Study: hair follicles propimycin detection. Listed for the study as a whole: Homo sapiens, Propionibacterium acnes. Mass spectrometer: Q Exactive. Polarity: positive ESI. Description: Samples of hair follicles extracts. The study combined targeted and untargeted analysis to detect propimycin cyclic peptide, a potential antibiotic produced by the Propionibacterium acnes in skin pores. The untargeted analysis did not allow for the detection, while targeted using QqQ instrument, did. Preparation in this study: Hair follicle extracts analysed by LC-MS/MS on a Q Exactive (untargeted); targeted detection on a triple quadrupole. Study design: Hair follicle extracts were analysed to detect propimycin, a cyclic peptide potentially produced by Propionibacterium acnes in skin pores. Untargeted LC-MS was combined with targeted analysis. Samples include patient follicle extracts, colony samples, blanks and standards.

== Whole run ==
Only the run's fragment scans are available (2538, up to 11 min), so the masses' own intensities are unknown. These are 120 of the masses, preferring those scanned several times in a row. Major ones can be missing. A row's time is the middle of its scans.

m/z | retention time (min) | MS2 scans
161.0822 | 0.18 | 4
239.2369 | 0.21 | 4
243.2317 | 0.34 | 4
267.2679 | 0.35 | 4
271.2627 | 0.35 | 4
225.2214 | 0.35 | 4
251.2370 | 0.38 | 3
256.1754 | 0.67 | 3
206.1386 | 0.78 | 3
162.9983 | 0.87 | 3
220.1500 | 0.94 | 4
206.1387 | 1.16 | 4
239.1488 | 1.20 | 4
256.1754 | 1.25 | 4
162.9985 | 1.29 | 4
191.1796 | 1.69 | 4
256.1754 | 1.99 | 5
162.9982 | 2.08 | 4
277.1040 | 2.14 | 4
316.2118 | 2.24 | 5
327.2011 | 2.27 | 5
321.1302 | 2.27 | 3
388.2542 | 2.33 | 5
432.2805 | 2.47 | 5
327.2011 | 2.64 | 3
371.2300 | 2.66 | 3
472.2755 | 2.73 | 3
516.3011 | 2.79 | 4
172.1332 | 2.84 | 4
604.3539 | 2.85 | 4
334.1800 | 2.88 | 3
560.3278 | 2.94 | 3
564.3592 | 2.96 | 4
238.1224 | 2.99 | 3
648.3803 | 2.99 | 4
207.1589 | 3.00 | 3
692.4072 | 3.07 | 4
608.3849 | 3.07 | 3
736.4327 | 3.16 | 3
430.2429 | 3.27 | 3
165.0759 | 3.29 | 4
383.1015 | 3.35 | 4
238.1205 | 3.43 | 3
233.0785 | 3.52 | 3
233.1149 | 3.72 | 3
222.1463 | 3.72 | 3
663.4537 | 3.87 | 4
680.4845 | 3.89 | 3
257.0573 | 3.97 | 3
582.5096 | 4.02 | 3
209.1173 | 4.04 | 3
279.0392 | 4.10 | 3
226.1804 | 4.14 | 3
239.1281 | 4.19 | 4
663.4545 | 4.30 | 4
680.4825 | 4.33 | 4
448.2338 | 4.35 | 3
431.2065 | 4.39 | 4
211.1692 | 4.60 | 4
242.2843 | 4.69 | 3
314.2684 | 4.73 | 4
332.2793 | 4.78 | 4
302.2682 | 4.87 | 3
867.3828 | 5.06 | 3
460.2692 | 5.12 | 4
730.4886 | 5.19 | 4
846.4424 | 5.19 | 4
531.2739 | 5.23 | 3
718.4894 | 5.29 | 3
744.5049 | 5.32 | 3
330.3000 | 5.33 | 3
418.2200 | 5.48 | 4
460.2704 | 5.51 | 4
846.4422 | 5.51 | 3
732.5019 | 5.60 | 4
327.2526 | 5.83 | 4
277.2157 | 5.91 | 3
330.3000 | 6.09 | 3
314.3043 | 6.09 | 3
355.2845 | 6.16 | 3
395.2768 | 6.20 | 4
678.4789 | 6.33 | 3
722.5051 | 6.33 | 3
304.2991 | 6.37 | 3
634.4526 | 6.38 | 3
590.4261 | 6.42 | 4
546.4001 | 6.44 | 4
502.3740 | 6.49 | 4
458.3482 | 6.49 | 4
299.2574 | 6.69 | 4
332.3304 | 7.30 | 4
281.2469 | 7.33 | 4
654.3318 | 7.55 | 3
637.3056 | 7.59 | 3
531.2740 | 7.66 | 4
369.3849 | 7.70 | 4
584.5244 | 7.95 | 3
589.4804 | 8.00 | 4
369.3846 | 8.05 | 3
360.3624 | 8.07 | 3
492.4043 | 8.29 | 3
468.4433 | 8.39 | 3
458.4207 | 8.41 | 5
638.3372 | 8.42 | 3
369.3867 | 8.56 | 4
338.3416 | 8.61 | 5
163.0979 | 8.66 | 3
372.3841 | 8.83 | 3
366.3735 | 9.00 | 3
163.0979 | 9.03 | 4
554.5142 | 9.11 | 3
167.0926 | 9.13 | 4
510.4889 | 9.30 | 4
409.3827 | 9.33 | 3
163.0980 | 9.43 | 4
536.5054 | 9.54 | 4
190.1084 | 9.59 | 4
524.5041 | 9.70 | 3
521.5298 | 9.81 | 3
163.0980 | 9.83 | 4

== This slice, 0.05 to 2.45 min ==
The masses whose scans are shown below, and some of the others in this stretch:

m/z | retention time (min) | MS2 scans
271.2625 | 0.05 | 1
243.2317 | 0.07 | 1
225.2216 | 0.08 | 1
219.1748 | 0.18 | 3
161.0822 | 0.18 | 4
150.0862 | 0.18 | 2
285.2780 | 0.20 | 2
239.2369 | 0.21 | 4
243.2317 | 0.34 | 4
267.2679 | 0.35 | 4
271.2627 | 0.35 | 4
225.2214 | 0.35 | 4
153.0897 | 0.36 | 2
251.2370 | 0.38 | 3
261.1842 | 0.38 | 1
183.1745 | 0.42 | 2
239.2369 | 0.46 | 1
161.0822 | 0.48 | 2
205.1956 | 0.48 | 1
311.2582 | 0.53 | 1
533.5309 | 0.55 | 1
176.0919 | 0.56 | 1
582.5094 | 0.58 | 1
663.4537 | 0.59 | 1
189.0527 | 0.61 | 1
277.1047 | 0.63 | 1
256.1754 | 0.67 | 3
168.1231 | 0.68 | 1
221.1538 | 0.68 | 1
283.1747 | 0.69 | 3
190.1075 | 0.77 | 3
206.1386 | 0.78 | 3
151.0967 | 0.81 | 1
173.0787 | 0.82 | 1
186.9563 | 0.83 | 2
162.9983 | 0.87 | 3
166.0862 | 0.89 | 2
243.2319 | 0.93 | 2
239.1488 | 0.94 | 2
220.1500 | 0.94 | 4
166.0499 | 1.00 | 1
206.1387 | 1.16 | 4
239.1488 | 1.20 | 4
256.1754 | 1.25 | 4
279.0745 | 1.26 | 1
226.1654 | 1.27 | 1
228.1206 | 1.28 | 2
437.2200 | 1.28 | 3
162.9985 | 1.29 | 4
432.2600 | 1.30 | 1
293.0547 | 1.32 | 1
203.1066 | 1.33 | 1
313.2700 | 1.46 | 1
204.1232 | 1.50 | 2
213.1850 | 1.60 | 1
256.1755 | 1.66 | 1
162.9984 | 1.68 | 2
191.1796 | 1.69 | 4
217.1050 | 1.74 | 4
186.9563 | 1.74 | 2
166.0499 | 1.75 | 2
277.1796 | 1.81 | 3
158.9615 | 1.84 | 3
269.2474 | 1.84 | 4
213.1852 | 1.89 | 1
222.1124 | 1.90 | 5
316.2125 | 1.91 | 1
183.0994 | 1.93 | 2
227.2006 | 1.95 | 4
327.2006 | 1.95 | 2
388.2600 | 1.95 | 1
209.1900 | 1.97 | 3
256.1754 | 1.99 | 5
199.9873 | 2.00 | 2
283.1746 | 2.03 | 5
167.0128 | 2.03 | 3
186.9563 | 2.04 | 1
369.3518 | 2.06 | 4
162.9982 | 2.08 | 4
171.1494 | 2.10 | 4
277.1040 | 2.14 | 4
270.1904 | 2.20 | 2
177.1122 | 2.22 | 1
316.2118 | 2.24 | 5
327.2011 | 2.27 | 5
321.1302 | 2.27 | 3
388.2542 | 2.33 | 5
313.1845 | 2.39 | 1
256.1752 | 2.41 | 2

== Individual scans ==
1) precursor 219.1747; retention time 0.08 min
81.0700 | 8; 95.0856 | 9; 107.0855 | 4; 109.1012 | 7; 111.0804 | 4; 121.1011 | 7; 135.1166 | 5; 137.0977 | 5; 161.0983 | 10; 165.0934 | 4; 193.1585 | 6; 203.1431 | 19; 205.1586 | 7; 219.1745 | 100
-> Ion formula C15H23O+; adduct and structure open.
Fragment ions:
81.0700 C6H9+
95.0856 C7H11+
107.0855 C8H11+
109.1012 C8H13+
111.0804 C7H11O+
193.1585 C13H21O+ (C2H2 lost)
203.1431 C14H19O+ (CH4 lost)
205.1586 C14H21O+ (CH2 lost)
219.1745 C15H23O+ (precursor)

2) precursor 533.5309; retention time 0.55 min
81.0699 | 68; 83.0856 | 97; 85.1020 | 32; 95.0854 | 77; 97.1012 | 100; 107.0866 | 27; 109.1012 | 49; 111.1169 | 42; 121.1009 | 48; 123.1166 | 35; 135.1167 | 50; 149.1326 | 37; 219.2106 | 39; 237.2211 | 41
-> C36H69O2+; most likely C36H68O2 as [M+H]+. No structure assigned. Class: Fatty Acyls.
Structure candidates for C36H68O2 [M+H]+, most likely first:
[(Z)-icos-8-enyl] (Z)-hexadec-6-enoate, CCCCCCCCCC=CCCCCC(=O)OCCCCCCCC=CCCCCCCCCCCC: 44%
something else: 56%
Fragment ions:
81.0699 C6H9+
83.0856 C6H11+
85.1020 C6H13+
95.0854 C7H11+
97.1012 C7H13+
109.1012 C8H13+
111.1169 C8H15+
149.1326 C11H17+
219.2106 C16H27+
237.2211 C16H29O+

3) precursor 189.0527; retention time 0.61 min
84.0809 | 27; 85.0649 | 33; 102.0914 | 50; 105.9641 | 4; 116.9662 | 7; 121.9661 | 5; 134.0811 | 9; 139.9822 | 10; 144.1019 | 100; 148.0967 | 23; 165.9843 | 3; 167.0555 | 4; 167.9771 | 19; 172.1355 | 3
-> By mass alone: 85.0649 C5H9O+, 84.0809 C5H10N+. Often a marker: 84.0809 (lysine or pipecolate immonium); isomers are possible. No confident formula. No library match.

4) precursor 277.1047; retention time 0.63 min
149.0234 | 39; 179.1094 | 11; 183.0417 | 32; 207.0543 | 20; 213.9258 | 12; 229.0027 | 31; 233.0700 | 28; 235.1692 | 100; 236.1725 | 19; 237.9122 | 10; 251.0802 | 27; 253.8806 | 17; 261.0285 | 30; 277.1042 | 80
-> Tentative composition C10H22KO6+. This ion alone may not settle the call. Some main peaks are unassigned, so the spectrum may be mixed.

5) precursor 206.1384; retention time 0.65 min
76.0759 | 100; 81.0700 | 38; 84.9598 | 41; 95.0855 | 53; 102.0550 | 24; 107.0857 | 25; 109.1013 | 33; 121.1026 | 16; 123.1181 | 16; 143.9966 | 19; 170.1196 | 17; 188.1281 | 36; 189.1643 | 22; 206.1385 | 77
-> [M+H]+ of C9H19NO4; best candidate, uncertain: Dexpanthenol, CC(C)(CO)C(O)C(=O)NCCCO.
Structure candidates for C9H19NO4 [M+H]+, most likely first:
Dexpanthenol, CC(C)(CO)C(O)C(=O)NCCCO: 58%
2,4-dihydroxy-N-(3-hydroxypropyl)-2,3-dimethylbutanamide, CC(CO)C(C)(O)C(=O)NCCCO: 4%
something else: 38%
Fragment ions:
76.0759 C3H10NO+
81.0700 C6H9+
95.0855 C7H11+
102.0550 C4H8NO2+
107.0857 C8H11+
109.1013 C8H13+
188.1281 C9H18NO3+ (H2O lost)
206.1385 C9H20NO4+ (precursor)

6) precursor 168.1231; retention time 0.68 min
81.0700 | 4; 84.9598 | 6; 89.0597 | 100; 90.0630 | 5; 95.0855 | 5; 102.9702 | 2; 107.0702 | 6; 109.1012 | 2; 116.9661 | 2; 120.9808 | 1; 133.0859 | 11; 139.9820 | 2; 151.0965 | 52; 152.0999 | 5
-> Likely Triethylene glycol, OCCOCCOCCO (C6H14O4, [M+NH4]+). Class: Organooxygen compounds.
Structure candidates for C6H14O4 [M+NH4]+, most likely first:
Triethylene glycol, OCCOCCOCCO: 79%
something else: 21%
Fragment ions:
89.0597 C4H9O2+ (*CCOCCO)
107.0702 C4H11O3+ (*OCCOCCO)
133.0859 C6H13O3+ (H2O + NH3 lost)
151.0965 C6H15O4+ (NH3 lost)

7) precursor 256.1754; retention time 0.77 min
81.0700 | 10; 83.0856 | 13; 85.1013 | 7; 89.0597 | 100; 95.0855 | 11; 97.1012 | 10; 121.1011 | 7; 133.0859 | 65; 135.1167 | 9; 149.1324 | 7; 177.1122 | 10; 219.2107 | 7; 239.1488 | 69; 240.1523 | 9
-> [M+NH4]+ of C10H22O6; best candidate, uncertain: pentaethylene glycol, OCCOCCOCCOCCOCCO.
Structure candidates for C10H22O6 [M+NH4]+, most likely first:
pentaethylene glycol, OCCOCCOCCOCCOCCO: 52%
something else: 48%
Fragment ions:
81.0700 C6H9+
83.0856 C6H11+
85.1013 C6H13+
89.0597 C4H9O2+
95.0855 C7H11+
97.1012 C7H13+
133.0859 C6H13O3+
177.1122 C8H17O4+
239.1488 C10H23O6+ (NH3 lost)

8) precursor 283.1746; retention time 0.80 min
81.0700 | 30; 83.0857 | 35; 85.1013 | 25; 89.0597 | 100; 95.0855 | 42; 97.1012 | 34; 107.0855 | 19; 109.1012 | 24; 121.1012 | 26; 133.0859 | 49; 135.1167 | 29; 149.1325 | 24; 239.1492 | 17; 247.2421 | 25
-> [M+H]+ of C12H26O7; best candidate, uncertain: Hexaethylene glycol, OCCOCCOCCOCCOCCOCCO. This scan alone may not settle the call.
Structure candidates for C12H26O7 [M+H]+, most likely first:
Hexaethylene glycol, OCCOCCOCCOCCOCCOCCO: 54%
CC(OCCOCCO)OC(C)OCCOCCO: 5%
OCCOCCOCCOCCOCCC(O)CO: 3%
something else: 38%
Fragment ions:
81.0700 C6H9+
83.0857 C6H11+
85.1013 C6H13+
89.0597 C4H9O2+
95.0855 C7H11+
97.1012 C7H13+
107.0855 C8H11+
109.1012 C8H13+
133.0859 C6H13O3+
149.1325 C11H17+
239.1492 C10H23O6+ (C2H4O lost)

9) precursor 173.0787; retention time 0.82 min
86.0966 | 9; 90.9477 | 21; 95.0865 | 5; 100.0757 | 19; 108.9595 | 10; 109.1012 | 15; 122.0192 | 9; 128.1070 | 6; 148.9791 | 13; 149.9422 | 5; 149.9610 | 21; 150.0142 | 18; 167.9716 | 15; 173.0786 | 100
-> No confident formula. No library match.

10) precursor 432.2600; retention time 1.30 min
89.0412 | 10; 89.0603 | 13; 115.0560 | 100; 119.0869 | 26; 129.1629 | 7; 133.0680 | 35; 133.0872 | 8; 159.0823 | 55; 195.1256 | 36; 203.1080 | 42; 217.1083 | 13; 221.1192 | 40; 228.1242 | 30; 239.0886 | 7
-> By mass alone: 129.1629 C9H21+, 89.0603 C4H9O2+. No confident formula. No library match.

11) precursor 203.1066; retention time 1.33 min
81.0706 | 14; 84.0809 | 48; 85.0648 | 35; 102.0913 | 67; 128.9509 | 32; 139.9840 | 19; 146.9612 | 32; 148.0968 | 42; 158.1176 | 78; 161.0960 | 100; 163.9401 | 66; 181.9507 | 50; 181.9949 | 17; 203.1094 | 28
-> Mass differences fit C2H2O to 161.0960. By mass alone: 84.0809 C5H10N+, 81.0706 C6H9+. Often a marker: 84.0809 (lysine or pipecolate immonium); isomers are possible. No confident formula. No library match.

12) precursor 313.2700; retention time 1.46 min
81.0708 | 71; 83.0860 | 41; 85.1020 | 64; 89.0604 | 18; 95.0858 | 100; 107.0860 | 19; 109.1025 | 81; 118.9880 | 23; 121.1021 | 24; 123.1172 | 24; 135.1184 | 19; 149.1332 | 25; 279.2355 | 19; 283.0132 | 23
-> By mass alone: 107.0860 C8H11+, 95.0858 C7H11+, 89.0604 C4H9O2+, 85.1020 C6H13+, 83.0860 C6H11+. Often a marker: 89.0604 (polyethylene glycol unit); isomers are possible. No confident formula. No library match.

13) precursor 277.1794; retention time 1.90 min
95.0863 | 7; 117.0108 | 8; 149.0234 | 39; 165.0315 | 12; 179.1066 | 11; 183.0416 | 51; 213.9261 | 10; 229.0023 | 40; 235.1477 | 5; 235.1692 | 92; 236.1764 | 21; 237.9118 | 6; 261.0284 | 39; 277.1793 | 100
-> Tentative composition C17H25O3+.
Fragment ions:
95.0863 C7H11+
149.0234 C8H5O3+
179.1066 C11H15O2+ (C6H10O lost)
235.1692 C15H23O2+ (C2H2O lost)
236.1764 C15H24O2+•
277.1793 C17H25O3+ (precursor)

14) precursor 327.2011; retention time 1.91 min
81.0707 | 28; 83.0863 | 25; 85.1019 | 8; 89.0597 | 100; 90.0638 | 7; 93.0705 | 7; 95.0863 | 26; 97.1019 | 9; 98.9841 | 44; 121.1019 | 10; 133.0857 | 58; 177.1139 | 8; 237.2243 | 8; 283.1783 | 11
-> Likely heptaethylene glycol, OCCOCCOCCOCCOCCOCCOCCO (C14H30O8, [M+H]+). Class: Organooxygen compounds. This scan alone may not settle the call.
Structure candidates for C14H30O8 [M+H]+, most likely first:
heptaethylene glycol, OCCOCCOCCOCCOCCOCCOCCO: 88%
something else: 12%
Fragment ions:
81.0707 C6H9+
83.0863 C6H11+
85.1019 C6H13+
89.0597 C4H9O2+ (*CCOCCO)
93.0705 C7H9+
95.0863 C7H11+
97.1019 C7H13+
133.0857 C6H13O3+ (*CCOCCOCCO)

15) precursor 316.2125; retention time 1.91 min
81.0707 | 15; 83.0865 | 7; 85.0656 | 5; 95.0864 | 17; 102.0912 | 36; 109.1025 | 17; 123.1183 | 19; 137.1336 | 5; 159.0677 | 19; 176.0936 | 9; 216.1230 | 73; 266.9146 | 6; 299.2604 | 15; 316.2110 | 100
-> C16H30NO5+; most likely C16H29NO5 as [M+H]+. No structure assigned. This scan alone may not settle the call.
Structure candidates for C16H29NO5 [M+H]+, most likely first:
COC(=O)CCC(=O)OCCN1C(C)(C)CC(O)CC1(C)C: 26%
something else: 74%
Fragment ions:
81.0707 C6H9+
83.0865 C6H11+
85.0656 C5H9O+
95.0864 C7H11+
102.0912 C5H12NO+
159.0677 C10H9NO+•
216.1230 C10H18NO4+
316.2110 C16H30NO5+ (precursor)

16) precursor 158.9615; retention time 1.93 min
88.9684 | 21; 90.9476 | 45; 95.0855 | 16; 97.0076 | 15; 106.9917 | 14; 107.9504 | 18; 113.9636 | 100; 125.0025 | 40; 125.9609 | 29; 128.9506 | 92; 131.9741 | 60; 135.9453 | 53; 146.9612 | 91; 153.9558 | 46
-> Likely salt cluster ion.

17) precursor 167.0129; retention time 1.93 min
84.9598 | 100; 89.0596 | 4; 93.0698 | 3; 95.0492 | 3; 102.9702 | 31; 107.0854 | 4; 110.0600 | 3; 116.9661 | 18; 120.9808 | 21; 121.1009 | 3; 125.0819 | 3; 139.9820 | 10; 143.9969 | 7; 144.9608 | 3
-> Likely inorganic or metal-containing ion.

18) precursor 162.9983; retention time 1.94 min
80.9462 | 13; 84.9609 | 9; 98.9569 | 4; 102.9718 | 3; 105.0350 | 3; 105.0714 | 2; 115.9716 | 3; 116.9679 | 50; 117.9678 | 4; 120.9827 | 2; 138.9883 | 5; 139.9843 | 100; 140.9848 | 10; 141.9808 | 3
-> Likely inorganic or metal-containing ion.

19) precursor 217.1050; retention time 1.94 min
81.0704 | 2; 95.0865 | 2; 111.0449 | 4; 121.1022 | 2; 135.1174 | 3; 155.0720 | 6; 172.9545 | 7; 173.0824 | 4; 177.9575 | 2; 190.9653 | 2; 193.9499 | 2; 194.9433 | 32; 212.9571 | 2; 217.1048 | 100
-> By mass alone: 81.0704 C6H9+. No confident formula. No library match.

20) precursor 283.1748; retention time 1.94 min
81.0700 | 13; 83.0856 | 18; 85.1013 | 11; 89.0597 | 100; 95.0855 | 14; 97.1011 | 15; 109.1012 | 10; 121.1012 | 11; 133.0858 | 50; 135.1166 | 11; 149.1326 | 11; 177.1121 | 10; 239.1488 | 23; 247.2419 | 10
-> Likely Hexaethylene glycol, OCCOCCOCCOCCOCCOCCO (C12H26O7, [M+H]+).
Structure candidates for C12H26O7 [M+H]+, most likely first:
Hexaethylene glycol, OCCOCCOCCOCCOCCOCCO: 78%
something else: 22%
Fragment ions:
81.0700 C6H9+
83.0856 C6H11+
85.1013 C6H13+
89.0597 C4H9O2+ (*CCOCCO)
95.0855 C7H11+
97.1011 C7H13+
109.1012 C8H13+
133.0858 C6H13O3+ (*CCOCCOCCO)
149.1326 C11H17+
177.1121 C8H17O4+ (*CCOCCOCCOCCO)
239.1488 C10H23O6+ (C2H4O lost)

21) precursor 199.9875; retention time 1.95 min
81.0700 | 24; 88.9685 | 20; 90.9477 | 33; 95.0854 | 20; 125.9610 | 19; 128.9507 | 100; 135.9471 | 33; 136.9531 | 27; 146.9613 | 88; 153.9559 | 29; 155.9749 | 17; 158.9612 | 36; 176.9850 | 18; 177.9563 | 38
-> Likely inorganic or metal-containing ion.

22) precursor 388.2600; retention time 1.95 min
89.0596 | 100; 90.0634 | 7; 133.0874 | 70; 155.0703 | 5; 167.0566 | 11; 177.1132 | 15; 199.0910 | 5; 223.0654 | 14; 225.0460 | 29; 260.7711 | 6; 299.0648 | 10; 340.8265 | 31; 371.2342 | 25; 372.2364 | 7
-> Mass differences fit NH3 to 371.2342. By mass alone: 89.0596 C4H9O2+. Often a marker: 89.0596 (polyethylene glycol unit); isomers are possible. No confident formula. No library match.

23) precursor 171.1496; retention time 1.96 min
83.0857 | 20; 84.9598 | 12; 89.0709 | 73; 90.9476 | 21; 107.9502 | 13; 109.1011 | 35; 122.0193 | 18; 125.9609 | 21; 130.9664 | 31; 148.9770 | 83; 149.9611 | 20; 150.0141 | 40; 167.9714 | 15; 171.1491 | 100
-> Tentative composition C9H19N2O+. Some main peaks are unassigned, so the spectrum may be mixed.

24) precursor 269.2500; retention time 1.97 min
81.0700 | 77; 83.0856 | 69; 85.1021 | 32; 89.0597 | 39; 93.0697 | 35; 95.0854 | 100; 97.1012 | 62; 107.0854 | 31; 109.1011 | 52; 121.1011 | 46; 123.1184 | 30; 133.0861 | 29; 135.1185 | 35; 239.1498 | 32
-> No confident formula. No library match.

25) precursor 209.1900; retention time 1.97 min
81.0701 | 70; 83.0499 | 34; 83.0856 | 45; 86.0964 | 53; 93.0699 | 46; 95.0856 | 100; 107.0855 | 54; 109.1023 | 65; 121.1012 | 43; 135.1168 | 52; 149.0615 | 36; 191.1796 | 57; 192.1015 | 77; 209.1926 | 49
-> Mass differences fit H2O to 191.1796. By mass alone: 107.0855 C8H11+, 95.0856 C7H11+, 93.0699 C7H9+, 83.0856 C6H11+, 83.0499 C5H7O+, 81.0701 C6H9+. No confident formula. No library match.

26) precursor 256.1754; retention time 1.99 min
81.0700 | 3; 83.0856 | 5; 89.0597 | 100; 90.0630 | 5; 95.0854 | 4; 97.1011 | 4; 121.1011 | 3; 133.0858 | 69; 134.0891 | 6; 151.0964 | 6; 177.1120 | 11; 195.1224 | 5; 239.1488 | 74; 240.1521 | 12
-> Likely pentaethylene glycol, OCCOCCOCCOCCOCCO (C10H22O6, [M+NH4]+). Class: Organooxygen compounds.
Structure candidates for C10H22O6 [M+NH4]+, most likely first:
pentaethylene glycol, OCCOCCOCCOCCOCCO: 78%
something else: 22%
Fragment ions:
83.0856 C6H11+
89.0597 C4H9O2+ (*CCOCCO)
133.0858 C6H13O3+ (*CCOCCOCCO)
151.0964 C6H15O4+ (*OCCOCCOCCO)
177.1120 C8H17O4+ (*CCOCCOCCOCCO)
195.1224 C8H19O5+ (*OCCOCCOCCOCCO)
239.1488 C10H23O6+ (NH3 lost)

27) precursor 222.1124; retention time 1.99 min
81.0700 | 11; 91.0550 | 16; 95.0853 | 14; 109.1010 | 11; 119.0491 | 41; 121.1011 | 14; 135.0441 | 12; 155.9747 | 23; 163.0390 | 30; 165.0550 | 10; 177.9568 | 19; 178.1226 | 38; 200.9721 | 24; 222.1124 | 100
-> Tentative composition C12H16NO3+.
Fragment ions:
81.0700 C6H9+
91.0550 C7H7+
95.0853 C7H11+
109.1010 C8H13+
119.0491 C8H7O+
135.0441 C8H7O2+ (C4H9NO lost)
163.0390 C9H7O3+ (C3H9N lost)
165.0550 C9H9O3+ (C3H7N lost)
178.1226 C11H16NO+ (CO2 lost)
222.1124 C12H16NO3+ (precursor)

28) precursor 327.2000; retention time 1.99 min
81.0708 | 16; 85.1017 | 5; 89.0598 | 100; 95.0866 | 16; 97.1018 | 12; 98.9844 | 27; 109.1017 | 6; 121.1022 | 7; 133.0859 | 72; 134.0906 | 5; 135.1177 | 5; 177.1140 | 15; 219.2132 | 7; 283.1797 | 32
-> Likely heptaethylene glycol, OCCOCCOCCOCCOCCOCCOCCO (C14H30O8, [M+H]+).
Structure candidates for C14H30O8 [M+H]+, most likely first:
heptaethylene glycol, OCCOCCOCCOCCOCCOCCOCCO: 82%
something else: 18%
Fragment ions:
81.0708 C6H9+
85.1017 C6H13+
89.0598 C4H9O2+ (*CCOCCO)
97.1018 C7H13+
109.1017 C8H13+
133.0859 C6H13O3+ (*CCOCCOCCO)

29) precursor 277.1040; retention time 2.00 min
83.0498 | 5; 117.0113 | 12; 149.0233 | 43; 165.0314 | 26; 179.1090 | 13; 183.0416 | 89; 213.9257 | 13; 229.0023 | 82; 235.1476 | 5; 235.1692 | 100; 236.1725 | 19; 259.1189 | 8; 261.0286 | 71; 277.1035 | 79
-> Tentative composition C10H22KO6+. This ion alone may not settle the call.

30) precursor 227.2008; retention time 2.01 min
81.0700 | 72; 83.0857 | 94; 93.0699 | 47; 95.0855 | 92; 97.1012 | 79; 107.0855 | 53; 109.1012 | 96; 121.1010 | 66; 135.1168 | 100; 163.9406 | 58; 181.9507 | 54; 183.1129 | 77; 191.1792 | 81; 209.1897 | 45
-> Mass differences fit H2O to 209.1897, 2 H2O to 191.1792. By mass alone: 109.1012 C8H13+, 97.1012 C7H13+, 95.0855 C7H11+, 83.0857 C6H11+, 81.0700 C6H9+. No confident formula. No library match.

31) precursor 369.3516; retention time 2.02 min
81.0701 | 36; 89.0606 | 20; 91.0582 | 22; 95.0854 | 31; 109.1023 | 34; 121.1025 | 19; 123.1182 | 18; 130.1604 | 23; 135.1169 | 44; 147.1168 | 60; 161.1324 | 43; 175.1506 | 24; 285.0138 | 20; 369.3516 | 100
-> Ion formula C27H45+; adduct and structure open. This scan alone may not settle the call.

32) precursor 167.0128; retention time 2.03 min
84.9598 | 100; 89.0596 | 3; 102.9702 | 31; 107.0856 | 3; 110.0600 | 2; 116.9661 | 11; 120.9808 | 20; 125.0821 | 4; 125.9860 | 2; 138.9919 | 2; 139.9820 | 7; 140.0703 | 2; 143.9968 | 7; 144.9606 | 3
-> Likely inorganic or metal-containing ion.

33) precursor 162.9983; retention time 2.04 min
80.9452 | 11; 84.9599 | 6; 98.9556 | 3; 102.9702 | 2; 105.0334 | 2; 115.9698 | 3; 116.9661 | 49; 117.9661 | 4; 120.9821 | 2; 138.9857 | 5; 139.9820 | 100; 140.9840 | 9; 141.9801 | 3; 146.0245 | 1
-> Likely inorganic or metal-containing ion.

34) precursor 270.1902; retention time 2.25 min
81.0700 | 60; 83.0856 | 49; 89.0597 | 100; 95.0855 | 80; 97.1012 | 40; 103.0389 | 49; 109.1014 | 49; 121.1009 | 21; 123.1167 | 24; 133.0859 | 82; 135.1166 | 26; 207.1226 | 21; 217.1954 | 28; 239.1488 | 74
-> Mass differences fit CH5N to 239.1488. By mass alone: 109.1014 C8H13+, 97.1012 C7H13+, 95.0855 C7H11+, 83.0856 C6H11+, 81.0700 C6H9+. No confident formula. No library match.

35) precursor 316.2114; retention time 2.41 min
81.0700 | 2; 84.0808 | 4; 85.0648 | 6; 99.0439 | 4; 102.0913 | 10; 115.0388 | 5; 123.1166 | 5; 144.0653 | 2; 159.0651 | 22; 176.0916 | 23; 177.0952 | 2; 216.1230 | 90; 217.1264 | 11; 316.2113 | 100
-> [M+H]+ of C16H29NO5; best candidate, uncertain: COC(=O)CCC(=O)OCCN1C(C)(C)CC(O)CC1(C)C.
Structure candidates for C16H29NO5 [M+H]+, most likely first:
COC(=O)CCC(=O)OCCN1C(C)(C)CC(O)CC1(C)C: 66%
C=C(CC(=O)OC)OOCCN1C(C)(C)CC(O)CC1(C)C: 6%
COC(=O)CCC(=O)OCCN1C(C)(C)CCC(O)C1(C)C: 3%
something else: 25%
Fragment ions:
84.0808 C5H10N+
85.0648 C5H9O+
99.0439 C5H7O2+
102.0913 C5H12NO+
115.0388 C5H7O3+
159.0651 C7H11O4+
176.0916 C7H14NO4+
216.1230 C10H18NO4+
316.2113 C16H30NO5+ (precursor)

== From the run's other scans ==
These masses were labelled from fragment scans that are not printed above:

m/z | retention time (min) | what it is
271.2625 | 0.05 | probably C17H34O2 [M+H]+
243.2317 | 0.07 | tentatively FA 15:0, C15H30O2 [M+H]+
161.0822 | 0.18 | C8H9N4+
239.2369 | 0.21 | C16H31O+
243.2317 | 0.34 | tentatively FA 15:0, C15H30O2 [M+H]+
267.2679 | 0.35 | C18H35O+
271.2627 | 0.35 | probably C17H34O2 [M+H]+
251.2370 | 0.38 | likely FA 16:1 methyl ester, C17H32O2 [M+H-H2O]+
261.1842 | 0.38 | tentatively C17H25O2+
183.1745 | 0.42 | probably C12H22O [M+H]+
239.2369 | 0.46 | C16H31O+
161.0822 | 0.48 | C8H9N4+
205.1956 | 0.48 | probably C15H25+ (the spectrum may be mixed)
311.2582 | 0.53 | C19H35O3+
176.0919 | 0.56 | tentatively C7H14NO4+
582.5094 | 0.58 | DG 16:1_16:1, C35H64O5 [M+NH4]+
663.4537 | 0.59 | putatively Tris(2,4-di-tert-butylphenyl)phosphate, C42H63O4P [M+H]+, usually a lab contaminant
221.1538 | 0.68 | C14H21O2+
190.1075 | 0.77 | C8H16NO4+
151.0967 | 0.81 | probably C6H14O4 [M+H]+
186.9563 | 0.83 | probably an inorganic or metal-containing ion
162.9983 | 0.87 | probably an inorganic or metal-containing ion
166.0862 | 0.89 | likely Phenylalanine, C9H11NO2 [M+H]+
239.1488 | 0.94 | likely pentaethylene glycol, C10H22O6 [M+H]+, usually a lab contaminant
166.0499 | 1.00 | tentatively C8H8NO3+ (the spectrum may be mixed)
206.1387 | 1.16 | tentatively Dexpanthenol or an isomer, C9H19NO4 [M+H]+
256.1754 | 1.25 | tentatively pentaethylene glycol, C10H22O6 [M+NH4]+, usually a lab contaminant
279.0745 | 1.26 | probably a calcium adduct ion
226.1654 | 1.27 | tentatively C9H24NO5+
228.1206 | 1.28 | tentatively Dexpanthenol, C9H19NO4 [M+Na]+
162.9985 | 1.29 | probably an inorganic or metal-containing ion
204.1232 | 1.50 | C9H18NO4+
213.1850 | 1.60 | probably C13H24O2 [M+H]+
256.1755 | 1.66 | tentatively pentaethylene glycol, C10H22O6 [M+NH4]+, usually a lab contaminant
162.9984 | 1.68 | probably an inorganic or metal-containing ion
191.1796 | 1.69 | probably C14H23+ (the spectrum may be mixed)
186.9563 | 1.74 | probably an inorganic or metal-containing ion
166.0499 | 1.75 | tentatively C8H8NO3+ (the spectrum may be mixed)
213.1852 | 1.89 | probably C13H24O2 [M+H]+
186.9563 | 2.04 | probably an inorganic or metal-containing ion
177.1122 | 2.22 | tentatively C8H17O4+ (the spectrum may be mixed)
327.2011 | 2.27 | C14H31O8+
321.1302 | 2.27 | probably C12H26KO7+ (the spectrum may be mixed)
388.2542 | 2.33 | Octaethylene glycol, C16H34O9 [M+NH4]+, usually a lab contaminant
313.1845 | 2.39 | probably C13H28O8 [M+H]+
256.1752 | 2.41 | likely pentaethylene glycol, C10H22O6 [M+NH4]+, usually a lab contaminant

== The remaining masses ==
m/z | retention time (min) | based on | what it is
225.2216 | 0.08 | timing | probably [M+H-H2O]+ of the molecule that gives 243.2317 (tentatively FA 15:0)
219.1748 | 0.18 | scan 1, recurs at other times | C15H23O+ (perhaps background, or a peak's tail)
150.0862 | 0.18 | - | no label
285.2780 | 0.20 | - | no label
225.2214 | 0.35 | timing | probably [M+H-H2O]+ of the molecule that gives 243.2317 (tentatively FA 15:0)
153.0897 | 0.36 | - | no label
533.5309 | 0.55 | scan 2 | probably C36H68O2 [M+H]+
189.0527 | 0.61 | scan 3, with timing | probably [M+K]+ of the molecule that gives 168.1231 (likely Triethylene glycol), usually a lab contaminant
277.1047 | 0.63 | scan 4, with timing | probably [M+K]+ of the molecule that gives 256.1754 (tentatively pentaethylene glycol), usually a lab contaminant
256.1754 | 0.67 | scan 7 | tentatively pentaethylene glycol, C10H22O6 [M+NH4]+, usually a lab contaminant
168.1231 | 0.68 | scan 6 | likely Triethylene glycol, C6H14O4 [M+NH4]+, usually a lab contaminant
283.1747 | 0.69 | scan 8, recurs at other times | tentatively Hexaethylene glycol, C12H26O7 [M+H]+, usually a lab contaminant (perhaps background, or a peak's tail)
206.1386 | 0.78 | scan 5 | tentatively Dexpanthenol, C9H19NO4 [M+H]+
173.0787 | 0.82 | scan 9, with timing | probably [M+Na]+ of the molecule that gives 151.0967 (C6H14O4)
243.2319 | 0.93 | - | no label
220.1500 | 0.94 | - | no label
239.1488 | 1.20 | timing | probably [M+H]+ of the molecule that gives 256.1754 (tentatively pentaethylene glycol), usually a lab contaminant
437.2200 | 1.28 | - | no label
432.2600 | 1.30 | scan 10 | no label
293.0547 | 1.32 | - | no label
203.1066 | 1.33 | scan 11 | no label
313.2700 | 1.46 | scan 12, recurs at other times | no label (perhaps background, or a peak's tail)
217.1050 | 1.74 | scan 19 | no label
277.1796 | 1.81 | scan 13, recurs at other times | tentatively C17H25O3+ (perhaps background, or a peak's tail)
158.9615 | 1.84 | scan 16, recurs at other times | probably a salt cluster ion (perhaps background, or a peak's tail)
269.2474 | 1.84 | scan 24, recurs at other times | no label (perhaps background, or a peak's tail)
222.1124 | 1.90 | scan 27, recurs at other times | tentatively C12H16NO3+ (perhaps background, or a peak's tail)
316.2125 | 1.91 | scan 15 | probably C16H29NO5 [M+H]+
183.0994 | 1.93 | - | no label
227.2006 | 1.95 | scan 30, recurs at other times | no label (perhaps background, or a peak's tail)
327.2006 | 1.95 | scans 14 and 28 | likely heptaethylene glycol, C14H30O8 [M+H]+, usually a lab contaminant
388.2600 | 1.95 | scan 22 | no label
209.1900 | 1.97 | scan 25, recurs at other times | no label (perhaps background, or a peak's tail)
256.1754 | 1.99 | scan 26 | likely pentaethylene glycol, C10H22O6 [M+NH4]+, usually a lab contaminant
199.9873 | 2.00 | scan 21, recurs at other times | probably an inorganic or metal-containing ion (perhaps background, or a peak's tail)
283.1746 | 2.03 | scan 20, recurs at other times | likely Hexaethylene glycol, C12H26O7 [M+H]+, usually a lab contaminant (perhaps background, or a peak's tail)
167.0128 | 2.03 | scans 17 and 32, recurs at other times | probably an inorganic or metal-containing ion (perhaps background, or a peak's tail)
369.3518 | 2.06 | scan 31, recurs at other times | probably C27H45+ (perhaps background, or a peak's tail)
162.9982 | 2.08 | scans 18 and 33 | probably an inorganic or metal-containing ion
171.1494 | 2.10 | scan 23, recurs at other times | tentatively C9H19N2O+ (the spectrum may be mixed) (perhaps background, or a peak's tail)
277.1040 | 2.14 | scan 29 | tentatively C10H22KO6+
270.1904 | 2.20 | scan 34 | no label
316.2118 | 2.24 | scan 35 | tentatively COC(=O)CCC(=O)OCCN1C(C)(C)CC(O)CC1(C)C, C16H29NO5 [M+H]+, usually a lab contaminant

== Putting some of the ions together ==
- At 0.07 min, 2 masses probably come from one molecule, tentatively FA 15:0 (C15H30O2): 243.2317 [M+H]+ and 225.2216 [M+H-H2O]+.
- At 0.34 min, 2 masses probably come from one molecule, tentatively FA 15:0 (C15H30O2): 243.2317 [M+H]+ and 225.2214 [M+H-H2O]+.
- At 0.67 min, 2 masses probably come from one molecule, tentatively pentaethylene glycol (C10H22O6), usually a lab contaminant: 256.1754 [M+NH4]+ and 277.1047 [M+K]+.
- At 0.68 min, 2 masses probably come from one molecule, likely Triethylene glycol (C6H14O4), usually a lab contaminant: 168.1231 [M+NH4]+ and 189.0527 [M+K]+.
- At 0.81 min, 2 masses probably come from one molecule, C6H14O4: 151.0967 [M+H]+ and 173.0787 [M+Na]+.
- At 1.25 min, 2 masses probably come from one molecule, tentatively pentaethylene glycol (C10H22O6), usually a lab contaminant: 256.1754 [M+NH4]+ and 239.1488 [M+H]+.